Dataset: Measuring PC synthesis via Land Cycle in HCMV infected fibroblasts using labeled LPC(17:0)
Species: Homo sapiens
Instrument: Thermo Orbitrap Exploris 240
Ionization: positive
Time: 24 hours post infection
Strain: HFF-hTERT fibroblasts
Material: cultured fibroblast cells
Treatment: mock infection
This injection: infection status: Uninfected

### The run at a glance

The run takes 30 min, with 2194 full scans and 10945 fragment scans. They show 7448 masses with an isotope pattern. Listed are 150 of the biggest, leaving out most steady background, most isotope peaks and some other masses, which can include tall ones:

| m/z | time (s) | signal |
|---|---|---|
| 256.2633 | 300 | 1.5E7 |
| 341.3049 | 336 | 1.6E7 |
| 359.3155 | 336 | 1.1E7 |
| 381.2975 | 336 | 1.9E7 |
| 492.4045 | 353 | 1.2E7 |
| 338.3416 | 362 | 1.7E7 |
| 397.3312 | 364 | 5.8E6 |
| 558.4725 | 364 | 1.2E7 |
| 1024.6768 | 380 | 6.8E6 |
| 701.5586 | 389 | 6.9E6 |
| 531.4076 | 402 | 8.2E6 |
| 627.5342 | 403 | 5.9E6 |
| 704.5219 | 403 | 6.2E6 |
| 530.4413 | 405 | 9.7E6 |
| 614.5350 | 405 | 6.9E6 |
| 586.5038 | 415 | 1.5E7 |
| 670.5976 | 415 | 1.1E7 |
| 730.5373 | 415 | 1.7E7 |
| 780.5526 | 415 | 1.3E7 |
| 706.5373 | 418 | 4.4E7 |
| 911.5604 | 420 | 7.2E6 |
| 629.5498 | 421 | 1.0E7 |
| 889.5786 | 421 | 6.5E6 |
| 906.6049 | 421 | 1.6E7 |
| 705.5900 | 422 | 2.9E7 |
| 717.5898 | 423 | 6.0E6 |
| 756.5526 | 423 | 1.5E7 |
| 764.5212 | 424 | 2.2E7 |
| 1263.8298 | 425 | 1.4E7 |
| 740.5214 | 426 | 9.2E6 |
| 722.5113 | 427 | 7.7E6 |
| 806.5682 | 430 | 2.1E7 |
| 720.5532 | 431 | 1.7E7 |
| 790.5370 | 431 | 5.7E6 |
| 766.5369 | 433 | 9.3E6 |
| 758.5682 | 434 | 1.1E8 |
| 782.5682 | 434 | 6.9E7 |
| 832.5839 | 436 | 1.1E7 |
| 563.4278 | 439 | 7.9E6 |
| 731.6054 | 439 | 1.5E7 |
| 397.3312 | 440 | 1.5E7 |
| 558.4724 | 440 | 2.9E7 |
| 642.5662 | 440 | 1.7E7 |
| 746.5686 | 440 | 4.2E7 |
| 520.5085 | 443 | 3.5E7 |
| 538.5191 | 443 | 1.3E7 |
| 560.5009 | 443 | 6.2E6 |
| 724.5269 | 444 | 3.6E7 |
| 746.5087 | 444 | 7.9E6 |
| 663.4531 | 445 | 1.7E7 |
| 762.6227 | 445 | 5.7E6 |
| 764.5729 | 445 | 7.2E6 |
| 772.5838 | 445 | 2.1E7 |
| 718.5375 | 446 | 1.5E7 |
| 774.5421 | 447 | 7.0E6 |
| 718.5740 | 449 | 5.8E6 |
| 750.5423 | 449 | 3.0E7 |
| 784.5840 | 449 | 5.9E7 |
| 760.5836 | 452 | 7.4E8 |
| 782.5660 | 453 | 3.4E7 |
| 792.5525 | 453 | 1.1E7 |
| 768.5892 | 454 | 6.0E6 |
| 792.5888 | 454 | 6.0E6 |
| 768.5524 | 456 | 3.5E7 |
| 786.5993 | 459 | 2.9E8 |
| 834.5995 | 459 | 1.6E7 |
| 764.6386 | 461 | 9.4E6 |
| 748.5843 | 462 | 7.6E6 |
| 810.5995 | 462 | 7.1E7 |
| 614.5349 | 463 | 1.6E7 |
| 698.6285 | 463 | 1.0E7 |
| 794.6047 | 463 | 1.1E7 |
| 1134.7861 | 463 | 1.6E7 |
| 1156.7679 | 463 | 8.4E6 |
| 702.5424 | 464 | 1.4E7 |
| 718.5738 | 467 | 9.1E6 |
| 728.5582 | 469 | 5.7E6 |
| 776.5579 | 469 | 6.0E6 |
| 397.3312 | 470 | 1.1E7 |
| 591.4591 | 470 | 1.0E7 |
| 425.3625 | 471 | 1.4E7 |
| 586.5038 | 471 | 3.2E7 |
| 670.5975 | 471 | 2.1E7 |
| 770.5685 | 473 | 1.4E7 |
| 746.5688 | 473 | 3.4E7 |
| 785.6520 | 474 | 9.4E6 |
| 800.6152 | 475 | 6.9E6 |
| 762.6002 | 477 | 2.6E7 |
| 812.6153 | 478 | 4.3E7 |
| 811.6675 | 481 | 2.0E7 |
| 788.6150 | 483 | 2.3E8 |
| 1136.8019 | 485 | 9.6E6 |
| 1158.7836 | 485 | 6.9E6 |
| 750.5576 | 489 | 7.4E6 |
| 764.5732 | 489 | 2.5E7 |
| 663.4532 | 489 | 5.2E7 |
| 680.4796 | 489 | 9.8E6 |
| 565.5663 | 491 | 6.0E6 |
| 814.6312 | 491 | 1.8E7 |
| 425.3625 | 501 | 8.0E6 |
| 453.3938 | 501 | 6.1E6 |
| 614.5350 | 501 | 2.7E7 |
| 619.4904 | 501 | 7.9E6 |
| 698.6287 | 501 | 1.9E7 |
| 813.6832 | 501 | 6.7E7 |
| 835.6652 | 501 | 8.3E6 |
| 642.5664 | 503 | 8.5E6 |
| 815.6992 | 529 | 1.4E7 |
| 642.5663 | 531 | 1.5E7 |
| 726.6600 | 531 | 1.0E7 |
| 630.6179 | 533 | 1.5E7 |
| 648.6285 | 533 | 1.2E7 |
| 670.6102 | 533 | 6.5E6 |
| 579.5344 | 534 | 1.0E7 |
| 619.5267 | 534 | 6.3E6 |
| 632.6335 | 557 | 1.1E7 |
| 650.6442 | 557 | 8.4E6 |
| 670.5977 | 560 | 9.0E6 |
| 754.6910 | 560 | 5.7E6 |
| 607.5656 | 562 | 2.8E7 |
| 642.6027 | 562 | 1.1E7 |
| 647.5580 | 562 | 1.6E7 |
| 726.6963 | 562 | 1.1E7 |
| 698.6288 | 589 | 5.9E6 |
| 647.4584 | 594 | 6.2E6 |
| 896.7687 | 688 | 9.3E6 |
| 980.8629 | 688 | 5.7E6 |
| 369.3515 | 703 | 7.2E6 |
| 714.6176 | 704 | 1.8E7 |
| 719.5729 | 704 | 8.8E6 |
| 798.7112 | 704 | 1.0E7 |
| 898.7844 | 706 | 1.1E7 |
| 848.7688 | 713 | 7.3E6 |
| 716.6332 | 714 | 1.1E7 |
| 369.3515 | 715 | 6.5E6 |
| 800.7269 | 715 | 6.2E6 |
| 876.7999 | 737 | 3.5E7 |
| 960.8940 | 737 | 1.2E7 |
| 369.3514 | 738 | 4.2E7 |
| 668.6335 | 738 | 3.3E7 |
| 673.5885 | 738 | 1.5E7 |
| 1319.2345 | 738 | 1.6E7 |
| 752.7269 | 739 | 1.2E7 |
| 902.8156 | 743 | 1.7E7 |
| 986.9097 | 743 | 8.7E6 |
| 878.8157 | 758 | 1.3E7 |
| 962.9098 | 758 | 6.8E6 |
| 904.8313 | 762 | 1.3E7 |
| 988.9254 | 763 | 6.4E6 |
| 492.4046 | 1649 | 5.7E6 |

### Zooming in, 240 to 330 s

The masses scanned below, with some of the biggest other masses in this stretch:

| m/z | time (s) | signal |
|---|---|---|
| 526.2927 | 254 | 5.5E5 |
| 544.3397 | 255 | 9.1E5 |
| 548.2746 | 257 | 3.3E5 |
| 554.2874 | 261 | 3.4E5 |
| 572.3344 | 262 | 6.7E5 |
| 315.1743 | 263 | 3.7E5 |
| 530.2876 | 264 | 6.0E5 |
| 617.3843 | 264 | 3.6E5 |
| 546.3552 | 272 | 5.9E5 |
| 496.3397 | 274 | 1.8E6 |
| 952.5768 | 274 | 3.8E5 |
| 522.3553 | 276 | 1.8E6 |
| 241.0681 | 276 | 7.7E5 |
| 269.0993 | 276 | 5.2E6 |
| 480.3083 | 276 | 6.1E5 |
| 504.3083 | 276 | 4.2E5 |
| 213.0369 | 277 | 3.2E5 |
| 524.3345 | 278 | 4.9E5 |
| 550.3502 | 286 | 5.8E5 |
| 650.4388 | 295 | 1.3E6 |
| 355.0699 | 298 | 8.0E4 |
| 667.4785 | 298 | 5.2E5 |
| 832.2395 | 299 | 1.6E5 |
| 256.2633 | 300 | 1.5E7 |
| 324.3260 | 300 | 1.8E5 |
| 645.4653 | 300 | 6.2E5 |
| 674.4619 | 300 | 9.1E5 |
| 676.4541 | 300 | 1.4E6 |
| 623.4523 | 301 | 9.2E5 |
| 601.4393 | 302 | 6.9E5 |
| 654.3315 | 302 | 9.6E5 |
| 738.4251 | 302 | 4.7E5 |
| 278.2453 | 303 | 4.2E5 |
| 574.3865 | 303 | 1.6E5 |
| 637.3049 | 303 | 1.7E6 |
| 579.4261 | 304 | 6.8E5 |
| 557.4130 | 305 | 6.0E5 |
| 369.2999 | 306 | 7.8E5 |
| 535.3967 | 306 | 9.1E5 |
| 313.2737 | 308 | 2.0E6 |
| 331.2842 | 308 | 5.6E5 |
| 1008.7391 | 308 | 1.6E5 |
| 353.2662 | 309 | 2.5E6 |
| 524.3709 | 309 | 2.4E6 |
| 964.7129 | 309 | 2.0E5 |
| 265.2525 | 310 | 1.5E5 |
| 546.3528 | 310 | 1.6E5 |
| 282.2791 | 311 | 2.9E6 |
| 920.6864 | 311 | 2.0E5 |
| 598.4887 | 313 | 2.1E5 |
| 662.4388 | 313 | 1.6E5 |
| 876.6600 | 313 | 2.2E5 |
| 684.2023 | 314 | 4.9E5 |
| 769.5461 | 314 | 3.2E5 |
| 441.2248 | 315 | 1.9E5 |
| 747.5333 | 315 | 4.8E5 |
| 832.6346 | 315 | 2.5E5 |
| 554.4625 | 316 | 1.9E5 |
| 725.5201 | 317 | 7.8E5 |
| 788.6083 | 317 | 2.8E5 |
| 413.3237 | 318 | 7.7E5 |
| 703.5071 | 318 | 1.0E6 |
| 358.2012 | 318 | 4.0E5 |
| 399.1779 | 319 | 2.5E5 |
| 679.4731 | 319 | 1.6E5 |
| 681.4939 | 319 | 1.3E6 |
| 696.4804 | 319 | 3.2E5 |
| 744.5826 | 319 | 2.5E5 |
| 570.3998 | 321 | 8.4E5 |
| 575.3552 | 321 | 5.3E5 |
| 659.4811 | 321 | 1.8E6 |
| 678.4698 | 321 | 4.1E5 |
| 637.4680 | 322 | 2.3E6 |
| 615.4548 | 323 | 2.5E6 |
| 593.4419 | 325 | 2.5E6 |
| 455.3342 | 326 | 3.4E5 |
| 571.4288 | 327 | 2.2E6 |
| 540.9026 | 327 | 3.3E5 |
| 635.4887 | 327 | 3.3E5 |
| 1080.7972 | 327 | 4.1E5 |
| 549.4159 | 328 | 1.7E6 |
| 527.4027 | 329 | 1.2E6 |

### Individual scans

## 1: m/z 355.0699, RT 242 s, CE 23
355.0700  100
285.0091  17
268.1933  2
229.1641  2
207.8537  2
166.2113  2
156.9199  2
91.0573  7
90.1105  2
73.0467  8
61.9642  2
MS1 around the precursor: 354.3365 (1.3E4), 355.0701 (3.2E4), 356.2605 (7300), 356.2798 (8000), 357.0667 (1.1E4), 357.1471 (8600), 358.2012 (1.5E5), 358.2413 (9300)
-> Likely siloxane background ion.

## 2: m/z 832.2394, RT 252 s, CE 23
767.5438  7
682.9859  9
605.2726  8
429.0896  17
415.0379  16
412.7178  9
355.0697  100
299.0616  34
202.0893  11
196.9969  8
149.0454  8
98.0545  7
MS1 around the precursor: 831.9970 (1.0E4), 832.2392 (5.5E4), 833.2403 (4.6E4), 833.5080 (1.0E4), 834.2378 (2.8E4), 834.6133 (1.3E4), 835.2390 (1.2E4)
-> Likely siloxane background ion. A better scan would help confirm this.

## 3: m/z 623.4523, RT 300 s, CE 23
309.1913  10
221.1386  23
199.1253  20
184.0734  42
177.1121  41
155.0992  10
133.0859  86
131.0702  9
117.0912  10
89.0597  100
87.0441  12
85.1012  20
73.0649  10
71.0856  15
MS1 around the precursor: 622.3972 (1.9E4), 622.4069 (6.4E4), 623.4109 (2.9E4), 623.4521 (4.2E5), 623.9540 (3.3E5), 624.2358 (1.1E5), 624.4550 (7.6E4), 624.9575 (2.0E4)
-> Likely multiply charged ion. Another ion of the same compound would help confirm this.

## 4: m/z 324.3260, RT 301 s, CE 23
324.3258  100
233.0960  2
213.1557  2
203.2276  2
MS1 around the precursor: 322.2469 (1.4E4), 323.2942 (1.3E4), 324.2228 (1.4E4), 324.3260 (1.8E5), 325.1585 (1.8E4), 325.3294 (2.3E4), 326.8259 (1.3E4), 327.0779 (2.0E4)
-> Composition C21H42NO+; not identified further. May be an in-source fragment.

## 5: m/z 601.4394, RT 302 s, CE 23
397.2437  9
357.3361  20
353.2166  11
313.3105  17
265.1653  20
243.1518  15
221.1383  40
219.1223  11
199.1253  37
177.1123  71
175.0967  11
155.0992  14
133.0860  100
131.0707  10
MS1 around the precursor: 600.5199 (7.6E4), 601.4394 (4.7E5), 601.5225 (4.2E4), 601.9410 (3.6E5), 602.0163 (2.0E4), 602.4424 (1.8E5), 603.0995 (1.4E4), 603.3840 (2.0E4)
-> Likely multiply charged ion. Another ion of the same compound would help confirm this.

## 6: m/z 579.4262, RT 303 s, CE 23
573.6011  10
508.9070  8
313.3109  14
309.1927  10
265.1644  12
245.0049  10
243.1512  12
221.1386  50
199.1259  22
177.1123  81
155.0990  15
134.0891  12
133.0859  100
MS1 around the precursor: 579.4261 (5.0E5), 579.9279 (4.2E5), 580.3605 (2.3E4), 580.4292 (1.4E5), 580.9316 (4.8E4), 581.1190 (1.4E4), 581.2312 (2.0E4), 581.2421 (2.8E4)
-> Likely multiply charged ion. Another ion of the same compound would help confirm this.

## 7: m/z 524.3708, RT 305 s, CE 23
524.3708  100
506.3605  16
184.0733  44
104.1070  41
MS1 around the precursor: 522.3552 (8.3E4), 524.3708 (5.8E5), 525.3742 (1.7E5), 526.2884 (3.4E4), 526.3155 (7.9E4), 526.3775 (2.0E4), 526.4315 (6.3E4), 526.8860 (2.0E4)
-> Level 3: LPC 18:0 | C26H54NO7P | [M+H]+.

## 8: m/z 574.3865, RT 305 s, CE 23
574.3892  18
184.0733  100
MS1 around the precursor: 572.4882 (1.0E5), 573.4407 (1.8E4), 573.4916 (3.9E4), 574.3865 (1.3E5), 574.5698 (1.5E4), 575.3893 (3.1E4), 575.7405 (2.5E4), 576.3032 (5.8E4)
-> Tentative composition C30H57NO7P+.

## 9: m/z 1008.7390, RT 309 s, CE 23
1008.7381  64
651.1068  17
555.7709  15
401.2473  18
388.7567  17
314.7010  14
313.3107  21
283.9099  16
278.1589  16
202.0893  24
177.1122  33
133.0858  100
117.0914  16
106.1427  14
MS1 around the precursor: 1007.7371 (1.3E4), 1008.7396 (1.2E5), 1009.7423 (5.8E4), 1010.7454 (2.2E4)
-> Formula: undetermined. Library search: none.

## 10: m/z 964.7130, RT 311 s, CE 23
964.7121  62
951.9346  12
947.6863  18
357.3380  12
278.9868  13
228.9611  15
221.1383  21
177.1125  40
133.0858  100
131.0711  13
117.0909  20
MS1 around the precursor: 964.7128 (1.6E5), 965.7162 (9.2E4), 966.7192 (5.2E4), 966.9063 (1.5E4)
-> Precursor loses NH3 to 947.6863. Fragment formulas: 947.6863 C48H99O17+, 221.1383 C10H21O5+, 177.1125 C8H17O4+, 133.0858 C6H13O3+, 131.0711 C6H11O3+, 117.0909 C6H13O2+. Likely formula C48H98O17 ([M+NH4]+, ion C48H102NO17+).
Ranked candidates for C48H98O17 [M+NH4]+: CCCCCCCCCCCCCCCCOCCOCCOCCOCCOCCOCCOCCOCCOCCOCCOCCOCCOCCOCCOCCOCCO (0.47); something else (0.53)

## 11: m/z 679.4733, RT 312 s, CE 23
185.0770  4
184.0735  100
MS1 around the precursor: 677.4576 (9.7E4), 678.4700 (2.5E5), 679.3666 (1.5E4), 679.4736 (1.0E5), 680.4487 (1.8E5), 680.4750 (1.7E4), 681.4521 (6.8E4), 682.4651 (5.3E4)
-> Tentative composition C35H69NO9P+. What was isolated is the M+1 isotope of that ion.

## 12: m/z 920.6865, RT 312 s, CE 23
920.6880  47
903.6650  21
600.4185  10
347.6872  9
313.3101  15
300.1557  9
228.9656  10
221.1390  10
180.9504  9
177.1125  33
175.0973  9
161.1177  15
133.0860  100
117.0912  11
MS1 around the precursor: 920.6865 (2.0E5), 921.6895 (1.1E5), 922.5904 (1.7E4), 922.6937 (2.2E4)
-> Likely formula C46H94O16 ([M+NH4]+, ion C46H98NO16+).
Ranked candidates for C46H94O16 [M+NH4]+: CCCCCCCCCCCCCCCCOCCOCCOCCOCCOCCOCCOCCOCCOCCOCCOCCOCCOCCOCCOCCO (0.45); something else (0.55)

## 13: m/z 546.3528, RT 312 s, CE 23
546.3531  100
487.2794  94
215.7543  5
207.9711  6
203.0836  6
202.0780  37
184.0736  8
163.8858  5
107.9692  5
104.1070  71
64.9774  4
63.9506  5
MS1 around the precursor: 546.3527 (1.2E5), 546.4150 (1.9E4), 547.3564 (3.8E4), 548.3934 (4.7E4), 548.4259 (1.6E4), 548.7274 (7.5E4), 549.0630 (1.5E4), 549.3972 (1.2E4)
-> Appears at about the same time as scan 7, and the two masses fit one molecule, C26H54NO7P, as [M+H]+ there and [M+Na]+ here. So this ion is probably C26H54NNaO7P+.

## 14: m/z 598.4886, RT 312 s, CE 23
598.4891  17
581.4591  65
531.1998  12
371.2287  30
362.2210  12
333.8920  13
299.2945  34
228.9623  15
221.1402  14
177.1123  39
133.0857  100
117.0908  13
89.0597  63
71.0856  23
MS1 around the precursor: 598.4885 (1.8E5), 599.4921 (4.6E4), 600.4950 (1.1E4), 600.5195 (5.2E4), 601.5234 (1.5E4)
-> Likely formula C31H64O9 ([M+NH4]+, ion C31H68NO9+).
Ranked candidates for C31H64O9 [M+NH4]+: CCCCCCCCCCCCCCCOCCOCCOCCOCCOCCOCCOCCOCCO (0.37); CC(C)CCCC(C)CCCC(C)CCOCCOCCOCCOCCOCCOCCOCCOCCO (0.03); something else (0.60)

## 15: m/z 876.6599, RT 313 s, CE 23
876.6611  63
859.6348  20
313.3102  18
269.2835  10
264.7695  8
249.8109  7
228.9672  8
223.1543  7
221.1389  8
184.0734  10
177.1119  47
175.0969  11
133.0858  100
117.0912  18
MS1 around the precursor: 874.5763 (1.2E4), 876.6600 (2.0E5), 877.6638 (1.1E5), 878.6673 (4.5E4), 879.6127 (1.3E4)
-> Precursor loses NH3 to 859.6348. Fragments: 859.6348 C44H91O15+, 177.1119 C8H17O4+, 133.0858 C6H13O3+. Likely formula C44H90O15 ([M+NH4]+, ion C44H94NO15+).
Ranked candidates for C44H90O15 [M+NH4]+: CCCCCCCCCCCCCCCCOCCOCCOCCOCCOCCOCCOCCOCCOCCOCCOCCOCCOCCOCCO (0.48); something else (0.52)

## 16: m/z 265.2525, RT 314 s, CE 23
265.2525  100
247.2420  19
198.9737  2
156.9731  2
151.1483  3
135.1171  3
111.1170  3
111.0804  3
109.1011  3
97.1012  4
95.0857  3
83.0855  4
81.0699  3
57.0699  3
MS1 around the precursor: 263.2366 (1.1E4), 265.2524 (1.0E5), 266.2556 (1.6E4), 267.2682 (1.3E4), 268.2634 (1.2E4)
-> Composition C18H33O+; not identified further.

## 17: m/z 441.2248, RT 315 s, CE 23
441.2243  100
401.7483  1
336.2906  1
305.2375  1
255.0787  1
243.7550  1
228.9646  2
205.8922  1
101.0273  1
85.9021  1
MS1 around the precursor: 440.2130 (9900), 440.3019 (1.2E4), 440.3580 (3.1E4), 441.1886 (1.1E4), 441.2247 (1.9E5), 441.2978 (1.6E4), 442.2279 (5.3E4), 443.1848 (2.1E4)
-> Tentative composition C24H34NaO6+. Another ion of the same compound would help confirm this.

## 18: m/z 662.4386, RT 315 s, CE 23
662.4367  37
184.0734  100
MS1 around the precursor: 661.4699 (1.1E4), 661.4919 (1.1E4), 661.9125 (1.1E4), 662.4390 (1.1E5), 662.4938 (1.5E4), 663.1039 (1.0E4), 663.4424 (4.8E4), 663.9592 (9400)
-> Likely formula C34H66NO10P ([M+H-H2O]+, ion C34H65NO9P+).

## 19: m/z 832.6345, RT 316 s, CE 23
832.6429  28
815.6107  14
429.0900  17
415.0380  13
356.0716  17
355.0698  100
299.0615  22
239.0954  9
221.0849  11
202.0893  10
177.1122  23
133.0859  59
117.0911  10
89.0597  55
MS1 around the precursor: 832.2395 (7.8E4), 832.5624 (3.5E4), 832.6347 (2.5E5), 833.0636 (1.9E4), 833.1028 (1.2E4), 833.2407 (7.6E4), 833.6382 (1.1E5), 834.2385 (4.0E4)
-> Likely siloxane background ion.

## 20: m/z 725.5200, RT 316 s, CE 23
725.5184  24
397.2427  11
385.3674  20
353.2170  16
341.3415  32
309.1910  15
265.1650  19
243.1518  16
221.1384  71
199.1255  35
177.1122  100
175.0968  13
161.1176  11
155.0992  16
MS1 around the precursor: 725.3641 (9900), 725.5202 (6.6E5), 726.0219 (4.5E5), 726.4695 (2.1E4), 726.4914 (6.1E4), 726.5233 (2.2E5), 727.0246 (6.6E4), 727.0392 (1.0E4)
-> Likely multiply charged ion. Another ion of the same compound would help confirm this.

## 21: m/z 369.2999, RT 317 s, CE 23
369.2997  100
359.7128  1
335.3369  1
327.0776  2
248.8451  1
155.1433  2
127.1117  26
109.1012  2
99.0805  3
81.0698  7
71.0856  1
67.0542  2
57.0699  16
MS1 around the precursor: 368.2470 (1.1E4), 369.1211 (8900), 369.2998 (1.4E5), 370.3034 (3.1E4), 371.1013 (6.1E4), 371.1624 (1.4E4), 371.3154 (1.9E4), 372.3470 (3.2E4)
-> Tentative composition C22H41O4+.

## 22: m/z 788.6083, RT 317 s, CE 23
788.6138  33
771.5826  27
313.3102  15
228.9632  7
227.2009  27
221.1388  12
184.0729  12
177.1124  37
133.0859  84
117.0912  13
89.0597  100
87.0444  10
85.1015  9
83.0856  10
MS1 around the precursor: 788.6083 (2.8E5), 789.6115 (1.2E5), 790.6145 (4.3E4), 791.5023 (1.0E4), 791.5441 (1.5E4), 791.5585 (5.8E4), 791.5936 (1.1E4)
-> Precursor loses NH3 to 771.5826. Peaks explained: 177.1124 C8H17O4+, 133.0859 C6H13O3+, 89.0597 C4H9O2+. Likely formula C40H82O13 ([M+NH4]+, ion C40H86NO13+).
Ranked candidates for C40H82O13 [M+NH4]+: CCCCCCCCCCCCCCCCOCCOCCOCCOCCOCCOCCOCCOCCOCCOCCOCCOCCO (0.40); CCCCCCCCC(CCCCCC)COCCOCCOCCOCCOCCOCCOCCOCCOCCOCCOCCOCCO (0.05); CCCCCCCCCCCCC(CC)COCCOCCOCCOCCOCCOCCOCCOCCOCCOCCOCCOCCO (0.03); something else (0.52)

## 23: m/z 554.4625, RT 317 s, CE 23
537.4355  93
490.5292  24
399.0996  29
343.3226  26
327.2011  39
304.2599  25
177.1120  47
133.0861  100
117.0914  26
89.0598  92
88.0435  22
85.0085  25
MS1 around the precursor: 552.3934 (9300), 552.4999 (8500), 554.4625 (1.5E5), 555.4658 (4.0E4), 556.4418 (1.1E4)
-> Likely formula C29H60O8 ([M+NH4]+, ion C29H64NO8+). Class: Organooxygen compounds.
Ranked candidates for C29H60O8 [M+NH4]+: CCCCCCCCCCCCCCCOCCOCCOCCOCCOCCOCCOCCO (0.51); CC(C)CCCC(C)CCCC(C)CCOCCOCCOCCOCCOCCOCCOCCO (0.05); something else (0.44)

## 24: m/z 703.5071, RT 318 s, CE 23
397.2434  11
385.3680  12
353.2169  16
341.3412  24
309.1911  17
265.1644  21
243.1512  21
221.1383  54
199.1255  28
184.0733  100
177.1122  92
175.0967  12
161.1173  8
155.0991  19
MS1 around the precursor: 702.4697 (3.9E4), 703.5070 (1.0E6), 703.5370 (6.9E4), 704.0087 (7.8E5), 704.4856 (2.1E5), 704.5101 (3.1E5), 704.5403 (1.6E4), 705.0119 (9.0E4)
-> Likely multiply charged ion. Another ion of the same compound would help confirm this.

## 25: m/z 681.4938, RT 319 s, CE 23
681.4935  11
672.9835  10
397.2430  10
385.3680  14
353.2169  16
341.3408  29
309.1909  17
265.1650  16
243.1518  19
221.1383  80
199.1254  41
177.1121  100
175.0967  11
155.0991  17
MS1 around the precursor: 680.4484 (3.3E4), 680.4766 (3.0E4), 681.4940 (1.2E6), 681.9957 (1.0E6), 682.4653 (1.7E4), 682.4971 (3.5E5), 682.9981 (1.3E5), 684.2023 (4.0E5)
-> Likely multiply charged ion. Another ion of the same compound would help confirm this.

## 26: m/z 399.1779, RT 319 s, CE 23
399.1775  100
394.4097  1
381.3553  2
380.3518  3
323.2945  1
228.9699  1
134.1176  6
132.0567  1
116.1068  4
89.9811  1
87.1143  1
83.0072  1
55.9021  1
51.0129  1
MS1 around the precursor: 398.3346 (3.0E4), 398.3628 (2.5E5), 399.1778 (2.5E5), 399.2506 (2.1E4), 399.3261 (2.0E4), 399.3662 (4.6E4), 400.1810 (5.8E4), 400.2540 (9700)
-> Formula: undetermined. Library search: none.

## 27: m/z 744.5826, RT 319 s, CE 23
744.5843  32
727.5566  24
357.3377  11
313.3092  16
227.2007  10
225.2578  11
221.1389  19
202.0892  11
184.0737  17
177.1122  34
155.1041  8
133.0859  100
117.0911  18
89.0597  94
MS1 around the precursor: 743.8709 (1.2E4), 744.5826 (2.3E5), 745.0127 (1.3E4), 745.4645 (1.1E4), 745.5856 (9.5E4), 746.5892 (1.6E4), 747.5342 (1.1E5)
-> Precursor loses NH3 to 727.5566. Assigned ions: 177.1122 C8H17O4+, 133.0859 C6H13O3+, 89.0597 C4H9O2+. Tentatively CCCCCCCCCCCCCCCCOCCOCCOCCOCCOCCOCCOCCOCCOCCOCCOCCO or a related isomer (C38H78O12, [M+NH4]+).

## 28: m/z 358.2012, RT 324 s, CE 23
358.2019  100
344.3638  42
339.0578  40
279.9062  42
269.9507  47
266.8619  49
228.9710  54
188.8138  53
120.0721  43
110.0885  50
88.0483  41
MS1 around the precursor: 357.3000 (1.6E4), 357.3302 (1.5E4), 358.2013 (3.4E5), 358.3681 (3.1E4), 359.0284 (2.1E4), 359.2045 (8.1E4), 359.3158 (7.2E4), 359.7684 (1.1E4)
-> Tentative composition C21H28NO4+. A better scan would help confirm this.

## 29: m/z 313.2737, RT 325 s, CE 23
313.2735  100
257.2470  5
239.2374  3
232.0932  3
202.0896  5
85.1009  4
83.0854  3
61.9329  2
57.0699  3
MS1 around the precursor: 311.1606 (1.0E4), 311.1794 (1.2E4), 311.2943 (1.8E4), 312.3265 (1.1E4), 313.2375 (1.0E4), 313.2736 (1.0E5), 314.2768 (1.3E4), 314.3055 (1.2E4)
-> Tentative composition C19H37O3+.

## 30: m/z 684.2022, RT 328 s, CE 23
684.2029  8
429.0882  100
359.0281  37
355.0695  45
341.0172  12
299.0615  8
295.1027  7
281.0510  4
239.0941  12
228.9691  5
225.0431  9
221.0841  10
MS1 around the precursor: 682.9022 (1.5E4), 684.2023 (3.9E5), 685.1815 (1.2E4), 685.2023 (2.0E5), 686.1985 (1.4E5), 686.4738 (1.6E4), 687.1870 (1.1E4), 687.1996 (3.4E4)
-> Likely siloxane background ion.

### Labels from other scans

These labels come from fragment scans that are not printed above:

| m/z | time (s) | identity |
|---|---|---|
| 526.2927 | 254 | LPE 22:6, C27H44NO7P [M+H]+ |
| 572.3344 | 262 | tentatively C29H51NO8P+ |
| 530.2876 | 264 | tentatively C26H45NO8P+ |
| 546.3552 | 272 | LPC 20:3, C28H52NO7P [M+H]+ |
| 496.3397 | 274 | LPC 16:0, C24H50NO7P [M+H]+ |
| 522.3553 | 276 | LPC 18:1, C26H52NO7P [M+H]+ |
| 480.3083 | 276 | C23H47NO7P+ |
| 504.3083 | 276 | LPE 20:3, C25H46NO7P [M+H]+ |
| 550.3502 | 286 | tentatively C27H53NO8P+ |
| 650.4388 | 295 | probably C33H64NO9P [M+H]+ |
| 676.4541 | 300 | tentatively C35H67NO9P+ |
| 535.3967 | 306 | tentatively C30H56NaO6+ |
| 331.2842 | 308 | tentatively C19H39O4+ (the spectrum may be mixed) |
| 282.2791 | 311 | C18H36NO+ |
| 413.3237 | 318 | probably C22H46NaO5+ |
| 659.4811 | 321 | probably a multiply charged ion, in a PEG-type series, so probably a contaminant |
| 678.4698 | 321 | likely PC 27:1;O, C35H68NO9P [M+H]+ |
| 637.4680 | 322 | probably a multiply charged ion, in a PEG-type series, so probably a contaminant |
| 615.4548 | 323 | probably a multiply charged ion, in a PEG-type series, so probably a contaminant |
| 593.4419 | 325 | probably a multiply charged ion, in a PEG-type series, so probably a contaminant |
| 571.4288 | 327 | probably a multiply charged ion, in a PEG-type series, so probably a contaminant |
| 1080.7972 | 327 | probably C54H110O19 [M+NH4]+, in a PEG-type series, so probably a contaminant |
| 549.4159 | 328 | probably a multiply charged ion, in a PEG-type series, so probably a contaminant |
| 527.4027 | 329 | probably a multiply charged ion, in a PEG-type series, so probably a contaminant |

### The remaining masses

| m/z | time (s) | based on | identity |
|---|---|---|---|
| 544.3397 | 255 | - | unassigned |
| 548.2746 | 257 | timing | probably [M+Na]+ of the molecule that gives 526.2927 (LPE 22:6) |
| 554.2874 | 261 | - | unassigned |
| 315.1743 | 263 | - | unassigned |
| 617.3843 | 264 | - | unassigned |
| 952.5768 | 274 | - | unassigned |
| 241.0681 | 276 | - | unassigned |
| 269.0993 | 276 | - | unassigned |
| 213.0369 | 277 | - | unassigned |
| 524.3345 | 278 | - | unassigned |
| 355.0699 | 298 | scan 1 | probably a siloxane background ion |
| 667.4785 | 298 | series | likely an ethoxylated polymer, one of a series with steps of C2H4O |
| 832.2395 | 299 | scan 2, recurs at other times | probably a siloxane background ion (perhaps background, or a peak's tail) |
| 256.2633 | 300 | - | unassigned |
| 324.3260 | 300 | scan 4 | probably C21H42NO+ |
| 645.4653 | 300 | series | likely an ethoxylated polymer, one of a series with steps of C2H4O |
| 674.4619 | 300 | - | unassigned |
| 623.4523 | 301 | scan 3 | probably a multiply charged ion, in a PEG-type series, so probably a contaminant |
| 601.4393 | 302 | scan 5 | probably a multiply charged ion, in a PEG-type series, so probably a contaminant |
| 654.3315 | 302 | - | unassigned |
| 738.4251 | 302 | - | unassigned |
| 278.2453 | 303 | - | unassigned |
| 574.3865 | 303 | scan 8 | tentatively C30H57NO7P+ |
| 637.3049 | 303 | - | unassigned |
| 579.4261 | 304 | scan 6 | probably a multiply charged ion, in a PEG-type series, so probably a contaminant |
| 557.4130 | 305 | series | likely an ethoxylated polymer, one of a series with steps of C2H4O |
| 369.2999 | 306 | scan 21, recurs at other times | tentatively C22H41O4+ (perhaps background, or a peak's tail) |
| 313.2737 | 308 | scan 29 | tentatively C19H37O3+ |
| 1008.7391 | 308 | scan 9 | unassigned |
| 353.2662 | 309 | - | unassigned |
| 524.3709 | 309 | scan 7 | LPC 18:0, C26H54NO7P [M+H]+ |
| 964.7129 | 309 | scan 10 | probably C48H98O17 [M+NH4]+ |
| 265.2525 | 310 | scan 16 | C18H33O+ |
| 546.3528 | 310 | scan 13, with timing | probably [M+Na]+ of the molecule that gives 524.3709 (LPC 18:0) |
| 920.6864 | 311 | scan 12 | probably C46H94O16 [M+NH4]+ |
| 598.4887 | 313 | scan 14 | probably C31H64O9 [M+NH4]+ |
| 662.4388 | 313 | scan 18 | probably C34H66NO10P [M+H-H2O]+ |
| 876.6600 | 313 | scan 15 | probably C44H90O15 [M+NH4]+ |
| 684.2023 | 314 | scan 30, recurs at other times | probably a siloxane background ion (perhaps background, or a peak's tail) |
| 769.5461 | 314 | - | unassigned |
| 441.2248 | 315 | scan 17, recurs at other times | tentatively C24H34NaO6+ (perhaps background, or a peak's tail) |
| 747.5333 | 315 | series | likely an ethoxylated polymer, one of a series with steps of C2H4O |
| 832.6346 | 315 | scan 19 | probably a siloxane background ion |
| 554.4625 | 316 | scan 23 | probably C29H60O8 [M+NH4]+ |
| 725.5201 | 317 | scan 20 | probably a multiply charged ion, in a PEG-type series, so probably a contaminant |
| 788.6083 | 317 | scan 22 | probably C40H82O13 [M+NH4]+ |
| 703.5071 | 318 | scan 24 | probably a multiply charged ion, in a PEG-type series, so probably a contaminant |
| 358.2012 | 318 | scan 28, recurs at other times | tentatively C21H28NO4+ (perhaps background, or a peak's tail) |
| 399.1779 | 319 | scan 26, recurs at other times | unassigned (perhaps background, or a peak's tail) |
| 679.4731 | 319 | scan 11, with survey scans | probably an isotope peak of 678.4698 |
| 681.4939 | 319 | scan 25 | probably a multiply charged ion, in a PEG-type series, so probably a contaminant |
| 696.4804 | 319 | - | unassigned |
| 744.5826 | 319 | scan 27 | tentatively CCCCCCCCCCCCCCCCOCCOCCOCCOCCOCCOCCOCCOCCOCCOCCOCCO or an isomer, C38H78O12 [M+NH4]+, usually a lab contaminant |
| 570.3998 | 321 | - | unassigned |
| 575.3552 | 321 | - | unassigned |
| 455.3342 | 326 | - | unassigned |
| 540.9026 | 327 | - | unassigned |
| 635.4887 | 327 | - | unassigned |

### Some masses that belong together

- At 254 s, 2 masses probably come from one molecule, LPE 22:6 (C27H44NO7P): 526.2927 [M+H]+ and 548.2746 [M+Na]+.
- At 309 s, 2 masses probably come from one molecule, LPC 18:0 (C26H54NO7P): 524.3709 [M+H]+ and 546.3528 [M+Na]+.